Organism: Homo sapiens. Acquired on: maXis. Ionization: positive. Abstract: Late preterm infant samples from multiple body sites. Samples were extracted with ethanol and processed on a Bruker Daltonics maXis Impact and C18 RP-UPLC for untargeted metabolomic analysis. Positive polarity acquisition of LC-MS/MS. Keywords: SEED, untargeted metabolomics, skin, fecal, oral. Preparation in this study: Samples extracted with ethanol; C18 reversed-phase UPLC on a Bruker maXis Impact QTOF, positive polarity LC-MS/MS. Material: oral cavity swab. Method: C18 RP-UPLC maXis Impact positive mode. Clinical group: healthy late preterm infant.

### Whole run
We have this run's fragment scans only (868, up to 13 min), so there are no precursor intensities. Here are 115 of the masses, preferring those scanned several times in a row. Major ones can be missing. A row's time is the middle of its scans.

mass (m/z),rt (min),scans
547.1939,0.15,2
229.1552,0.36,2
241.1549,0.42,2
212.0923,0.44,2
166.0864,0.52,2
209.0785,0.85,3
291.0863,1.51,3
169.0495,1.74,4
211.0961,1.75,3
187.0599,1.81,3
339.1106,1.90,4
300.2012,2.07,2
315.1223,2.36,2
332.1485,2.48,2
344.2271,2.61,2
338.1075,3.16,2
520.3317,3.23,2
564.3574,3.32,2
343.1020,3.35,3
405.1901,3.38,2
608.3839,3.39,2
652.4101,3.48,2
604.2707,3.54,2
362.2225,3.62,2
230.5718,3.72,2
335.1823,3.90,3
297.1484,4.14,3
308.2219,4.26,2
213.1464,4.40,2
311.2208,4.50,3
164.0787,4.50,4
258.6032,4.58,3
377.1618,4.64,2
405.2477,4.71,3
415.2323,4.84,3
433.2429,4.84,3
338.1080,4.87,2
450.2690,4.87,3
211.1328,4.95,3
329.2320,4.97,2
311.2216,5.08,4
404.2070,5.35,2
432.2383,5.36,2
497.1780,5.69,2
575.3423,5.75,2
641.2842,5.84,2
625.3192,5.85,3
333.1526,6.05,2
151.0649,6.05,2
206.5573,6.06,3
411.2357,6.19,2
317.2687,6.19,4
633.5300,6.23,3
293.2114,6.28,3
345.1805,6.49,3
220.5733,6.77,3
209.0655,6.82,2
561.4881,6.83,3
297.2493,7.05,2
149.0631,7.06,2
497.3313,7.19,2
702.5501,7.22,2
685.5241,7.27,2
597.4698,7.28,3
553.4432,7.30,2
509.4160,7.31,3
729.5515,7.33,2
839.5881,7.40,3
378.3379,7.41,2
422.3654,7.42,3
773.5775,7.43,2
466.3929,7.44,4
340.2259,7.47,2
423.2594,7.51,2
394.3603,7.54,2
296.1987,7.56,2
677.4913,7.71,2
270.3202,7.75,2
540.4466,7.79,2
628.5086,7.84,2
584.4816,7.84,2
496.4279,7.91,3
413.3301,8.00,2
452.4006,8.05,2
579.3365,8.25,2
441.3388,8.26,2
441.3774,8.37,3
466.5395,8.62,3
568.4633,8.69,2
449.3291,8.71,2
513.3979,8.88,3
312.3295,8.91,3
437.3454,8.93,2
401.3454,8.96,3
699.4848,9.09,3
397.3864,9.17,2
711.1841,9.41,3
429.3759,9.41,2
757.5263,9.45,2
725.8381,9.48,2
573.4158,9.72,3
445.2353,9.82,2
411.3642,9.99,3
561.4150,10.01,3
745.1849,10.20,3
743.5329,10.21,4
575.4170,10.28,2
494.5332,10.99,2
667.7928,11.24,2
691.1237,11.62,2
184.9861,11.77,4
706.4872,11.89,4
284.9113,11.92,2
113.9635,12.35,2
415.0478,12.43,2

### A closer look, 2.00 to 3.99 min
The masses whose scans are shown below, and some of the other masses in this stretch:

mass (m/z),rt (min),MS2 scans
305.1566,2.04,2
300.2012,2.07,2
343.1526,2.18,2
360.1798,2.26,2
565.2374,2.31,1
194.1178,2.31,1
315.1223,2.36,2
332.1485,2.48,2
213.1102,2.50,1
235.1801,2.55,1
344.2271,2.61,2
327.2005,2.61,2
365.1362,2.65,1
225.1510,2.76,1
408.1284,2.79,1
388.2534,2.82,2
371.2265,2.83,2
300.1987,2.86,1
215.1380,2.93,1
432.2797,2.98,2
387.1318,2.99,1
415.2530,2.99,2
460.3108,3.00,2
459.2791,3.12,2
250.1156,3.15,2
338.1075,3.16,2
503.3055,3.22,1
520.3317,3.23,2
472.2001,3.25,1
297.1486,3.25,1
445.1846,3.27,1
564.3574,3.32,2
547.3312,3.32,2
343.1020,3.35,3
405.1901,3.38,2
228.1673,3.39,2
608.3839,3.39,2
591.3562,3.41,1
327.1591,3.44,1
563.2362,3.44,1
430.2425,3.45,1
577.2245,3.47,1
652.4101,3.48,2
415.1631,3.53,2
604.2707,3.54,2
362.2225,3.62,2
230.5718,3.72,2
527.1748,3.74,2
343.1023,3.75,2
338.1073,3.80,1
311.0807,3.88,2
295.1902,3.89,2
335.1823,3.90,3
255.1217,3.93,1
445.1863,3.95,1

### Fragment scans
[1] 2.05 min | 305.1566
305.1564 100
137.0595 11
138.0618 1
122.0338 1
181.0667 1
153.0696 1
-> Likely Hexaethylene glycol, OCCOCCOCCOCCOCCOCCO (C12H26O7, [M+Na]+). This ion alone may not settle the call.
Peak formulas, by exact mass: 305.1564: precursor | 137.0595: C8H9O2+

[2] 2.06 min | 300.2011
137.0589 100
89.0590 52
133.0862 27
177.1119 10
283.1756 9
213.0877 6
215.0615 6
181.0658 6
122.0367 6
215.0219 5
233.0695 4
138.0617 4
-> Appears at about the same time as scan 1, and the two masses fit one molecule, C12H26O7, as [M+Na]+ there and [M+NH4]+ here. Hexaethylene glycol, OCCOCCOCCOCCOCCOCCO; C12H26O7, [M+NH4]+. No standard was run. Class: Organooxygen compounds.
Ranked candidates for C12H26O7 [M+NH4]+: Hexaethylene glycol, OCCOCCOCCOCCOCCOCCO: 0.94 | not listed: 0.06
Peak formulas, by exact mass: 283.1756: C12H27O7+ (NH3 lost) | 137.0589: C8H9O2+ | 133.0862: C6H13O3+ (piece *CCOCCOCCO) | 89.0590: C4H9O2+ (piece *CCOCCO)

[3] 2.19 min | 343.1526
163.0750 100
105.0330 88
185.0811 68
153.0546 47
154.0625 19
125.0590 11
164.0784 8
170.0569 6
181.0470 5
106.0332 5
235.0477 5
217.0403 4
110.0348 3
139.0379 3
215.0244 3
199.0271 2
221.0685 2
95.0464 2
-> Likely formula C20H22O5 ([M+H]+, ion C20H23O5+).
Peak formulas, by exact mass: 185.0811: C9H13O4+ (C11H10O lost) | 163.0750: C10H11O2+ (C10H12O3 lost) | 154.0625: C8H10O3+• | 153.0546: C8H9O3+ (C12H14O2 lost) | 125.0590: C7H9O2+ | 105.0330: C7H5O+

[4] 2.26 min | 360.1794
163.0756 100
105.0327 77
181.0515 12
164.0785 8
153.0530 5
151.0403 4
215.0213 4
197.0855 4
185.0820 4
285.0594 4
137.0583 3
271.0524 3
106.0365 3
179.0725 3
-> [M+NH4]+ of C20H22O5; best candidate, uncertain: Di(propylene glycol) dibenzoate, CC(COCC(C)OC(=O)c1ccccc1)OC(=O)c1ccccc1. Class: Benzene and substituted derivatives.
Ranked candidates for C20H22O5 [M+NH4]+: Di(propylene glycol) dibenzoate, CC(COCC(C)OC(=O)c1ccccc1)OC(=O)c1ccccc1: 0.61 | 2-(2-benzoyloxypropoxy)propyl benzoate, CC(COC(=O)c1ccccc1)OCC(C)OC(=O)c1ccccc1: 0.14 | 2-(1-benzoyloxypropan-2-yloxy)propyl benzoate, CC(COC(=O)c1ccccc1)OC(C)COC(=O)c1ccccc1: 0.06 | 3-(3-benzoyloxypropoxy)propyl benzoate, O=C(OCCCOCCCOC(=O)c1ccccc1)c1ccccc1: 0.04 | not listed: 0.15
Peak formulas, by exact mass: 185.0820: C9H13O4+ (C11H13NO lost) | 181.0515: C12H7NO+• | 163.0756: C10H11O2+ (C10H15NO3 lost) | 105.0327: C7H5O+

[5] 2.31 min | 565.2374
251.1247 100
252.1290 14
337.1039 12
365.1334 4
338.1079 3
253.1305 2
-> Best ion formula, uncertain: C30H38NaO9+.
Peak formulas, by exact mass: 337.1039: C18H18NaO5+ | 251.1247: C12H20NaO4+

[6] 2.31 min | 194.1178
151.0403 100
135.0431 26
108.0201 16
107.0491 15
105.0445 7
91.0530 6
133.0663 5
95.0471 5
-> The ion is C11H16NO2+. Some main peaks are unassigned, so the spectrum may be mixed.

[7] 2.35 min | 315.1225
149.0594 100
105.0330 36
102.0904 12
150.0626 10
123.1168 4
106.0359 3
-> [M+H]+ of C18H18O5; best candidate, uncertain: Diethylene glycol dibenzoate, O=C(OCCOCCOC(=O)c1ccccc1)c1ccccc1.
Ranked candidates for C18H18O5 [M+H]+: Diethylene glycol dibenzoate, O=C(OCCOCCOC(=O)c1ccccc1)c1ccccc1: 0.56 | not listed: 0.44
Peak formulas, by exact mass: 149.0594: C9H9O2+ (C9H10O3 lost) | 105.0330: C7H5O+

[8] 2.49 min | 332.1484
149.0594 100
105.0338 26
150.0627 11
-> Diethylene glycol dibenzoate, O=C(OCCOCCOC(=O)c1ccccc1)c1ccccc1; C18H18O5, [M+NH4]+. No standard was run. Class: Benzene and substituted derivatives.
Ranked candidates for C18H18O5 [M+NH4]+: Diethylene glycol dibenzoate, O=C(OCCOCCOC(=O)c1ccccc1)c1ccccc1: 0.97 | not listed: 0.03
Peak formulas, by exact mass: 149.0594: C9H9O2+ (piece *CCOC(=O)c1ccccc1) | 105.0338: C7H5O+ benzoyl

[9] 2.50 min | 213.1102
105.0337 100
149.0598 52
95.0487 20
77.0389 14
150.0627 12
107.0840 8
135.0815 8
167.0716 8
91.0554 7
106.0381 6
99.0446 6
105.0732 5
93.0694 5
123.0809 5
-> Formula: undetermined. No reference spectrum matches.

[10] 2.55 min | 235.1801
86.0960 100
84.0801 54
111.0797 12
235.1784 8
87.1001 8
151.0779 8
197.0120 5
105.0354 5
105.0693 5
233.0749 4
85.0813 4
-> Likely formula C14H22N2O ([M+H]+, ion C14H23N2O+).
Peak formulas, by exact mass: 235.1784: precursor | 111.0797: C7H11O+ (C7H12N2 lost) | 105.0693: C8H9+ (C6H14N2O lost) | 86.0960: C5H12N+ (C9H11NO lost) | 84.0801: C5H10N+ (C9H13NO lost)

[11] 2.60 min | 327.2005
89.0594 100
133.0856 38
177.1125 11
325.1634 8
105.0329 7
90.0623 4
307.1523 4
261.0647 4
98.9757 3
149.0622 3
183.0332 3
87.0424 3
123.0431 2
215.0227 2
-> heptaethylene glycol, OCCOCCOCCOCCOCCOCCOCCO; C14H30O8, [M+H]+. No standard was run. Class: Organooxygen compounds.
Ranked candidates for C14H30O8 [M+H]+: heptaethylene glycol, OCCOCCOCCOCCOCCOCCOCCO: 0.96 | not listed: 0.04
Peak formulas, by exact mass: 177.1125: C8H17O4+ (piece *CCOCCOCCOCCO) | 133.0856: C6H13O3+ (piece *CCOCCOCCO) | 105.0329: C7H5O+ | 89.0594: C4H9O2+ (piece *CCOCCO)

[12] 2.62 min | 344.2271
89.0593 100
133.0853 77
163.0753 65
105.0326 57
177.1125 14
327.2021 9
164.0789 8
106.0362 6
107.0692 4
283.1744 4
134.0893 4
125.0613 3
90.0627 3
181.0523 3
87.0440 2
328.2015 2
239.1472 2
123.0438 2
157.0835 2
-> Comes out with scan 11, and the two masses fit one molecule, C14H30O8, as [M+H]+ there and [M+NH4]+ here. Likely heptaethylene glycol, OCCOCCOCCOCCOCCOCCOCCO (C14H30O8, [M+NH4]+). Class: Organooxygen compounds.
Ranked candidates for C14H30O8 [M+NH4]+: heptaethylene glycol, OCCOCCOCCOCCOCCOCCOCCO: 0.88 | not listed: 0.12
Peak formulas, by exact mass: 327.2021: C14H31O8+ (NH3 lost) | 177.1125: C8H17O4+ (piece *CCOCCOCCOCCO) | 163.0753: C10H11O2+ | 133.0853: C6H13O3+ (piece *CCOCCOCCO) | 107.0692: C4H11O3+ (piece *OCCOCCO) | 105.0326: C7H5O+ | 89.0593: C4H9O2+ (piece *CCOCCO)

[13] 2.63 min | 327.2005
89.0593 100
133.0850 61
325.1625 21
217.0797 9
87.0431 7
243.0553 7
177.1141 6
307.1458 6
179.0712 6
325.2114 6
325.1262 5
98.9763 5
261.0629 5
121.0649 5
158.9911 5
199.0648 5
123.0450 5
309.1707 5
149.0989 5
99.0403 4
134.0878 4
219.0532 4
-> Likely heptaethylene glycol, OCCOCCOCCOCCOCCOCCOCCO (C14H30O8, [M+H]+). Class: Organooxygen compounds. This scan alone may not settle the call.
Ranked candidates for C14H30O8 [M+H]+: heptaethylene glycol, OCCOCCOCCOCCOCCOCCOCCO: 0.89 | not listed: 0.11
Peak formulas, by exact mass: 179.0712: C10H11O3+ | 133.0850: C6H13O3+ (piece *CCOCCOCCO) | 123.0450: C7H7O2+ | 121.0649: C8H9O+ | 89.0593: C4H9O2+ (piece *CCOCCO) | 87.0431: C4H7O2+

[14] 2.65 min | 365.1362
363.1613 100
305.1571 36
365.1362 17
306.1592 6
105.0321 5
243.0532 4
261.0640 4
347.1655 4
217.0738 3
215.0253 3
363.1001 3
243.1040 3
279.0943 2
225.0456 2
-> Best ion formula, uncertain: C20H22NaO5+. This ion alone may not settle the call. Some main peaks are unassigned, so the spectrum may be mixed.

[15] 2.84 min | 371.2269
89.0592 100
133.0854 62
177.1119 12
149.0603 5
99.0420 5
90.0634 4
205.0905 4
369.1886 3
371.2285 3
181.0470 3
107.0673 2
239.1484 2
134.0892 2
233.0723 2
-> Octaethylene glycol, OCCOCCOCCOCCOCCOCCOCCOCCO; C16H34O9, [M+H]+. No standard was run. Class: Organooxygen compounds.
Ranked candidates for C16H34O9 [M+H]+: Octaethylene glycol, OCCOCCOCCOCCOCCOCCOCCOCCO: 0.91 | not listed: 0.09
Peak formulas, by exact mass: 371.2285: precursor | 177.1119: C8H17O4+ (piece *CCOCCOCCOCCO) | 149.0603: C9H9O2+ | 133.0854: C6H13O3+ (piece *CCOCCOCCO) | 89.0592: C4H9O2+ (piece *CCOCCO)

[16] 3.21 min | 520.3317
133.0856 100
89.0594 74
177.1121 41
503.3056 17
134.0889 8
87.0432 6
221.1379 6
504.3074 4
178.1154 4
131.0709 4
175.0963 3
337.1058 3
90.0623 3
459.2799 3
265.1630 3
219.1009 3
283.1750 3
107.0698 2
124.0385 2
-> Level 2: undecaethylene glycol | C22H46O12 | [M+NH4]+ | O(CCO)CCOCCOCCOCCOCCOCCOCCOCCOCCOCCO Regioisomers cannot be ruled out by MS2. (Organic oxygen compounds > Organooxygen compounds).
Peak formulas, by exact mass: 503.3056: C22H47O12+ (NH3 lost) | 221.1379: C10H21O5+ (piece *CCOCCOCCOCCOCCO) | 177.1121: C8H17O4+ (piece *CCOCCOCCOCCO) | 175.0963: C8H15O4+ | 133.0856: C6H13O3+ (piece *CCOCCOCCO) | 131.0709: C6H11O3+ | 89.0594: C4H9O2+ (piece *CCOCCO) | 87.0432: C4H7O2+

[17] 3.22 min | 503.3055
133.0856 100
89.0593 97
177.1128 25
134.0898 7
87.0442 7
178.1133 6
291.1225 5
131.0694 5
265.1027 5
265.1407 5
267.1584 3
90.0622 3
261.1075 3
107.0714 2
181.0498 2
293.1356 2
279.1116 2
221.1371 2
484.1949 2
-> Comes out with scan 16, and together they fit one molecule, C22H46O12, as [M+NH4]+ there and [M+H]+ here. C22H46O12, seen as [M+H]+. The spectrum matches undecaethylene glycol, OCCOCCOCCOCCOCCOCCOCCOCCOCCOCCOCCO (MSI level 2). Compound class: Organic oxygen compounds / Organooxygen compounds.
Peak formulas, by exact mass: 221.1371: C10H21O5+ (piece *CCOCCOCCOCCOCCO) | 177.1128: C8H17O4+ (piece *CCOCCOCCOCCO) | 133.0856: C6H13O3+ (piece *CCOCCOCCO) | 131.0694: C6H11O3+ | 107.0714: C4H11O3+ (piece *OCCOCCO) | 89.0593: C4H9O2+ (piece *CCOCCO) | 87.0442: C4H7O2+

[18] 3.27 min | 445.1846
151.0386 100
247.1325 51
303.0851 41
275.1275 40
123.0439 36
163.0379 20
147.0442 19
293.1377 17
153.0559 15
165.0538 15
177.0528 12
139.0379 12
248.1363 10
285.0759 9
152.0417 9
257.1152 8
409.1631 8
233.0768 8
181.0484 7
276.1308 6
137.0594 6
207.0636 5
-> The ion is C24H29O8+.
Peak formulas, by exact mass: 409.1631: C24H25O6+ (2 H2O lost) | 303.0851: C16H15O6+ (C8H14O2 lost) | 293.1377: C16H21O5+ (C8H8O3 lost) | 285.0759: C16H13O5+ (C8H16O3 lost) | 275.1275: C16H19O4+ (C8H10O4 lost) | 257.1152: C16H17O3+ (C8H12O5 lost) | 247.1325: C15H19O3+ (C9H10O5 lost) | 207.0636: C11H11O4+ | 181.0484: C9H9O4+ | 165.0538: C9H9O3+ | 163.0379: C9H7O3+ | 151.0386: C8H7O3+ | 147.0442: C9H7O2+ | 139.0379: C7H7O3+ | 137.0594: C8H9O2+ | 123.0439: C7H7O2+

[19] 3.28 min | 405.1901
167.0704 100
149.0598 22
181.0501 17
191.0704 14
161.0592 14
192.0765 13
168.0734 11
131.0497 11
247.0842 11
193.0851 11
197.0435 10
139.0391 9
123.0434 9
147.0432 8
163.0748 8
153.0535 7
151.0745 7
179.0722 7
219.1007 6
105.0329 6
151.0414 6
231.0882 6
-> Likely formula C22H28O7 ([M+H]+, ion C22H29O7+).
Ranked candidates for C22H28O7 [M+H]+: Fragransin B2, COc1cc(C2OC(c3cc(OC)c(O)c(OC)c3)C(C)C2C)cc(OC)c1O: 0.05 | C=CCC1=CC2(OC)C(C)C(c3cc(OC)c(O)c(OC)c3)OC2(OC)CC1=O (in silico): 0.05 | C=CCC12CC(OC)C(=O)C(OC)=C1OC(C)C2c1cc(OC)c(O)c(OC)c1 (in silico): 0.04 | not listed: 0.86
Peak formulas, by exact mass: 219.1007: C13H15O3+ (C9H14O4 lost) | 197.0435: C9H9O5+ | 193.0851: C11H13O3+ | 192.0765: C11H12O3+• | 191.0704: C11H11O3+ | 181.0501: C9H9O4+ | 167.0704: C9H11O3+ | 163.0748: C10H11O2+ | 161.0592: C10H9O2+ | 153.0535: C8H9O3+ | 151.0745: C9H11O2+ | 149.0598: C9H9O2+ | 147.0432: C9H7O2+ | 139.0391: C7H7O3+ | 131.0497: C9H7O+ | 123.0434: C7H7O2+ | 105.0329: C7H5O+

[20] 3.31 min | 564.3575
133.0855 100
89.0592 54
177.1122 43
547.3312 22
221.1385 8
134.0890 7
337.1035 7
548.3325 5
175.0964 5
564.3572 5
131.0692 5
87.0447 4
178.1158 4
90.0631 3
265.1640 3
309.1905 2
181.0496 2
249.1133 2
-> dodecaethylene glycol, C24H50O13, [M+NH4]+, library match (level 2). SMILES OCCOCCOCCOCCOCCOCCOCCOCCOCCOCCOCCOCCO. Belongs to Organic oxygen compounds > Organooxygen compounds.
Peak formulas, by exact mass: 564.3572: precursor | 547.3312: C24H51O13+ (NH3 lost) | 309.1905: C14H29O7+ (piece *CCOCCOCCOCCOCCOCCOCCO) | 265.1640: C12H25O6+ (piece *CCOCCOCCOCCOCCOCCO) | 221.1385: C10H21O5+ (piece *CCOCCOCCOCCOCCO) | 177.1122: C8H17O4+ (piece *CCOCCOCCOCCO) | 175.0964: C8H15O4+ | 133.0855: C6H13O3+ (piece *CCOCCOCCO) | 131.0692: C6H11O3+ | 89.0592: C4H9O2+ (piece *CCOCCO) | 87.0447: C4H7O2+

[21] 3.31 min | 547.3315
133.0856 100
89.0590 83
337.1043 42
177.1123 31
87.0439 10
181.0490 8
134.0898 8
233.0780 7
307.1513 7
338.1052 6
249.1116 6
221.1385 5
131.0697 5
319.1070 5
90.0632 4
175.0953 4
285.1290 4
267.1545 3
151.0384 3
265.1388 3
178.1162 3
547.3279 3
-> Appears at about the same time as scan 20, and the two masses fit one molecule, C24H50O13, as [M+NH4]+ there and [M+H]+ here. Likely dodecaethylene glycol, OCCOCCOCCOCCOCCOCCOCCOCCOCCOCCOCCOCCO (C24H50O13, [M+H]+). Class: Organooxygen compounds.
Ranked candidates for C24H50O13 [M+H]+: dodecaethylene glycol, OCCOCCOCCOCCOCCOCCOCCOCCOCCOCCOCCOCCO: 0.77 | not listed: 0.23
Peak formulas, by exact mass: 547.3279: precursor | 249.1116: C14H17O4+ | 221.1385: C10H21O5+ (piece *CCOCCOCCOCCOCCO) | 181.0490: C9H9O4+ | 177.1123: C8H17O4+ (piece *CCOCCOCCOCCO) | 175.0953: C8H15O4+ | 133.0856: C6H13O3+ (piece *CCOCCOCCO) | 131.0697: C6H11O3+ | 89.0590: C4H9O2+ (piece *CCOCCO) | 87.0439: C4H7O2+

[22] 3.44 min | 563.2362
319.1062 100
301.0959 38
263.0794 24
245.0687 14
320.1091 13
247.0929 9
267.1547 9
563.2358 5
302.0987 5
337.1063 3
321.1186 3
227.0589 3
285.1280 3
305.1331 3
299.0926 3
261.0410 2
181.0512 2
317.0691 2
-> Formula C32H32F2N2O5 ([M+H]+), rings plus double bonds: 17. No structure assigned.

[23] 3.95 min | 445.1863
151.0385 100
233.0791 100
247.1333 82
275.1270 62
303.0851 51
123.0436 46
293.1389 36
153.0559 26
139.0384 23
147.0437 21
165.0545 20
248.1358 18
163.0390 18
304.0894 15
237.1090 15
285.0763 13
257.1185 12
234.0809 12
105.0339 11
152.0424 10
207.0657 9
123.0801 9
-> The ion is C24H29O8+.
Peak formulas, by exact mass: 303.0851: C16H15O6+ (C8H14O2 lost) | 293.1389: C16H21O5+ (C8H8O3 lost) | 285.0763: C16H13O5+ (C8H16O3 lost) | 275.1270: C16H19O4+ (C8H10O4 lost) | 257.1185: C16H17O3+ (C8H12O5 lost) | 247.1333: C15H19O3+ (C9H10O5 lost) | 233.0791: C13H13O4+ | 207.0657: C11H11O4+ | 165.0545: C9H9O3+ | 163.0390: C9H7O3+ | 151.0385: C8H7O3+ | 147.0437: C9H7O2+ | 139.0384: C7H7O3+ | 123.0801: C8H11O+ | 123.0436: C7H7O2+ | 105.0339: C7H5O+

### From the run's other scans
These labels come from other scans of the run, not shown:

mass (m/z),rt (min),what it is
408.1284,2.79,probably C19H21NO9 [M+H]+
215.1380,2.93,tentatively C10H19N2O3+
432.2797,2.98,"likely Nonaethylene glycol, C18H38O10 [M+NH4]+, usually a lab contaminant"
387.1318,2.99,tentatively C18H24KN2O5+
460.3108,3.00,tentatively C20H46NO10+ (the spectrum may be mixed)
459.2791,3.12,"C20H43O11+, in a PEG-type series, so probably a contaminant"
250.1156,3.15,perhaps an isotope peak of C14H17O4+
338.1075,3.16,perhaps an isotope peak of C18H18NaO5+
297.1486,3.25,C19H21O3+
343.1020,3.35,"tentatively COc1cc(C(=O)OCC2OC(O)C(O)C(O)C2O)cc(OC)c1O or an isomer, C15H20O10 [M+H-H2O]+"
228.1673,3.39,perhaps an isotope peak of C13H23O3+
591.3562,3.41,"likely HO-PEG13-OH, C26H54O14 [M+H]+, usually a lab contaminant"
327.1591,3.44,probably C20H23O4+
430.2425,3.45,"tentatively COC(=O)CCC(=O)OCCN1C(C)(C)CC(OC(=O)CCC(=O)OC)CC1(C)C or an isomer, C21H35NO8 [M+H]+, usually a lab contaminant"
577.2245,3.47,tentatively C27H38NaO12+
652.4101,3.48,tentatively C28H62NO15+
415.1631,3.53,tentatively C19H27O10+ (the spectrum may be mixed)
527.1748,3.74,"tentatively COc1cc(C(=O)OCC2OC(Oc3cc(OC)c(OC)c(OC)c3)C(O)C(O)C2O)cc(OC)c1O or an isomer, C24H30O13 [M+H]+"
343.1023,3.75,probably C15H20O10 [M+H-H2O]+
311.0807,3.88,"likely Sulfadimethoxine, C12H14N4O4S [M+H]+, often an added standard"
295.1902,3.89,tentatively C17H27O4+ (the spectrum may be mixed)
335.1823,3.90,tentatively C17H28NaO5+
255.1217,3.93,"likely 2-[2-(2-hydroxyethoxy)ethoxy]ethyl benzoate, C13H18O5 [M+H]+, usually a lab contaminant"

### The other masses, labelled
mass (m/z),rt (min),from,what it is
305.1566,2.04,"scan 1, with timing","probably [M+Na]+ of the molecule that gives 300.2012 (Hexaethylene glycol), usually a lab contaminant"
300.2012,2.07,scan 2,"Hexaethylene glycol, C12H26O7 [M+NH4]+, usually a lab contaminant"
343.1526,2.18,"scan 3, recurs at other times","probably C20H22O5 [M+H]+ (perhaps background, or a peak's tail)"
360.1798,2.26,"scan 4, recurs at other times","tentatively Di(propylene glycol) dibenzoate, C20H22O5 [M+NH4]+, usually a lab contaminant (perhaps background, or a peak's tail)"
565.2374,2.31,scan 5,tentatively C30H38NaO9+
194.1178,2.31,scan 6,probably C11H16NO2+ (the spectrum may be mixed)
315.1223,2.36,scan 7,"tentatively Diethylene glycol dibenzoate, C18H18O5 [M+H]+, usually a lab contaminant"
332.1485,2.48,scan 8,"Diethylene glycol dibenzoate, C18H18O5 [M+NH4]+, usually a lab contaminant"
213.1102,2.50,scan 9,unlabelled
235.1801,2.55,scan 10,probably C14H22N2O [M+H]+
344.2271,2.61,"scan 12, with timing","probably [M+NH4]+ of the molecule that gives 327.2005 (heptaethylene glycol), usually a lab contaminant"
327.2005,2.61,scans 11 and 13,"heptaethylene glycol, C14H30O8 [M+H]+, usually a lab contaminant"
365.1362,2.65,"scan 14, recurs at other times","tentatively C20H22NaO5+ (the spectrum may be mixed) (perhaps background, or a peak's tail)"
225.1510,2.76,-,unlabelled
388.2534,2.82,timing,"probably [M+NH4]+ of the molecule that gives 371.2265 (Octaethylene glycol), usually a lab contaminant"
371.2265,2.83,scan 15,"Octaethylene glycol, C16H34O9 [M+H]+, usually a lab contaminant"
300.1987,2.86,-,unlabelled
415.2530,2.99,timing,"probably [M+H]+ of the molecule that gives 432.2797 (likely Nonaethylene glycol), usually a lab contaminant"
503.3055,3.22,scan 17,"putatively undecaethylene glycol, C22H46O12 [M+H]+, usually a lab contaminant"
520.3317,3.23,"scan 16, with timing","probably [M+NH4]+ of the molecule that gives 503.3055 (putatively undecaethylene glycol), usually a lab contaminant"
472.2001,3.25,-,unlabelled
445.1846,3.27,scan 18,C24H29O8+
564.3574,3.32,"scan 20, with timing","probably [M+NH4]+ of the molecule that gives 547.3312 (likely dodecaethylene glycol), usually a lab contaminant"
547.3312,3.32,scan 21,"likely dodecaethylene glycol, C24H50O13 [M+H]+, usually a lab contaminant"
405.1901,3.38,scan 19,probably C22H28O7 [M+H]+
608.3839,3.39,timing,"probably [M+NH4]+ of the molecule that gives 591.3562 (likely HO-PEG13-OH), usually a lab contaminant"
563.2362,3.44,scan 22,probably C32H32F2N2O5 [M+H]+
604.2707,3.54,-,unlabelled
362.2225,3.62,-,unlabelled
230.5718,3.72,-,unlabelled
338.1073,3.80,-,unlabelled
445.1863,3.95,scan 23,C24H29O8+

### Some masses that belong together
- At 2.07 min, 2 masses probably come from one molecule, Hexaethylene glycol (C12H26O7), usually a lab contaminant: 300.2012 [M+NH4]+ and 305.1566 [M+Na]+.
- At 2.61 min, 2 masses probably come from one molecule, heptaethylene glycol (C14H30O8), usually a lab contaminant: 327.2005 [M+H]+ and 344.2271 [M+NH4]+.
- At 2.83 min, 2 masses probably come from one molecule, Octaethylene glycol (C16H34O9), usually a lab contaminant: 371.2265 [M+H]+ and 388.2534 [M+NH4]+.
- At 2.98 min, 2 masses probably come from one molecule, likely Nonaethylene glycol (C18H38O10), usually a lab contaminant: 432.2797 [M+NH4]+ and 415.2530 [M+H]+.
- At 3.22 min, 2 masses probably come from one molecule, putatively undecaethylene glycol (C22H46O12), usually a lab contaminant: 503.3055 [M+H]+ and 520.3317 [M+NH4]+.
- At 3.32 min, 2 masses probably come from one molecule, likely dodecaethylene glycol (C24H50O13), usually a lab contaminant: 547.3312 [M+H]+ and 564.3574 [M+NH4]+.
- At 3.41 min, 2 masses probably come from one molecule, likely HO-PEG13-OH (C26H54O14), usually a lab contaminant: 591.3562 [M+H]+ and 608.3839 [M+NH4]+.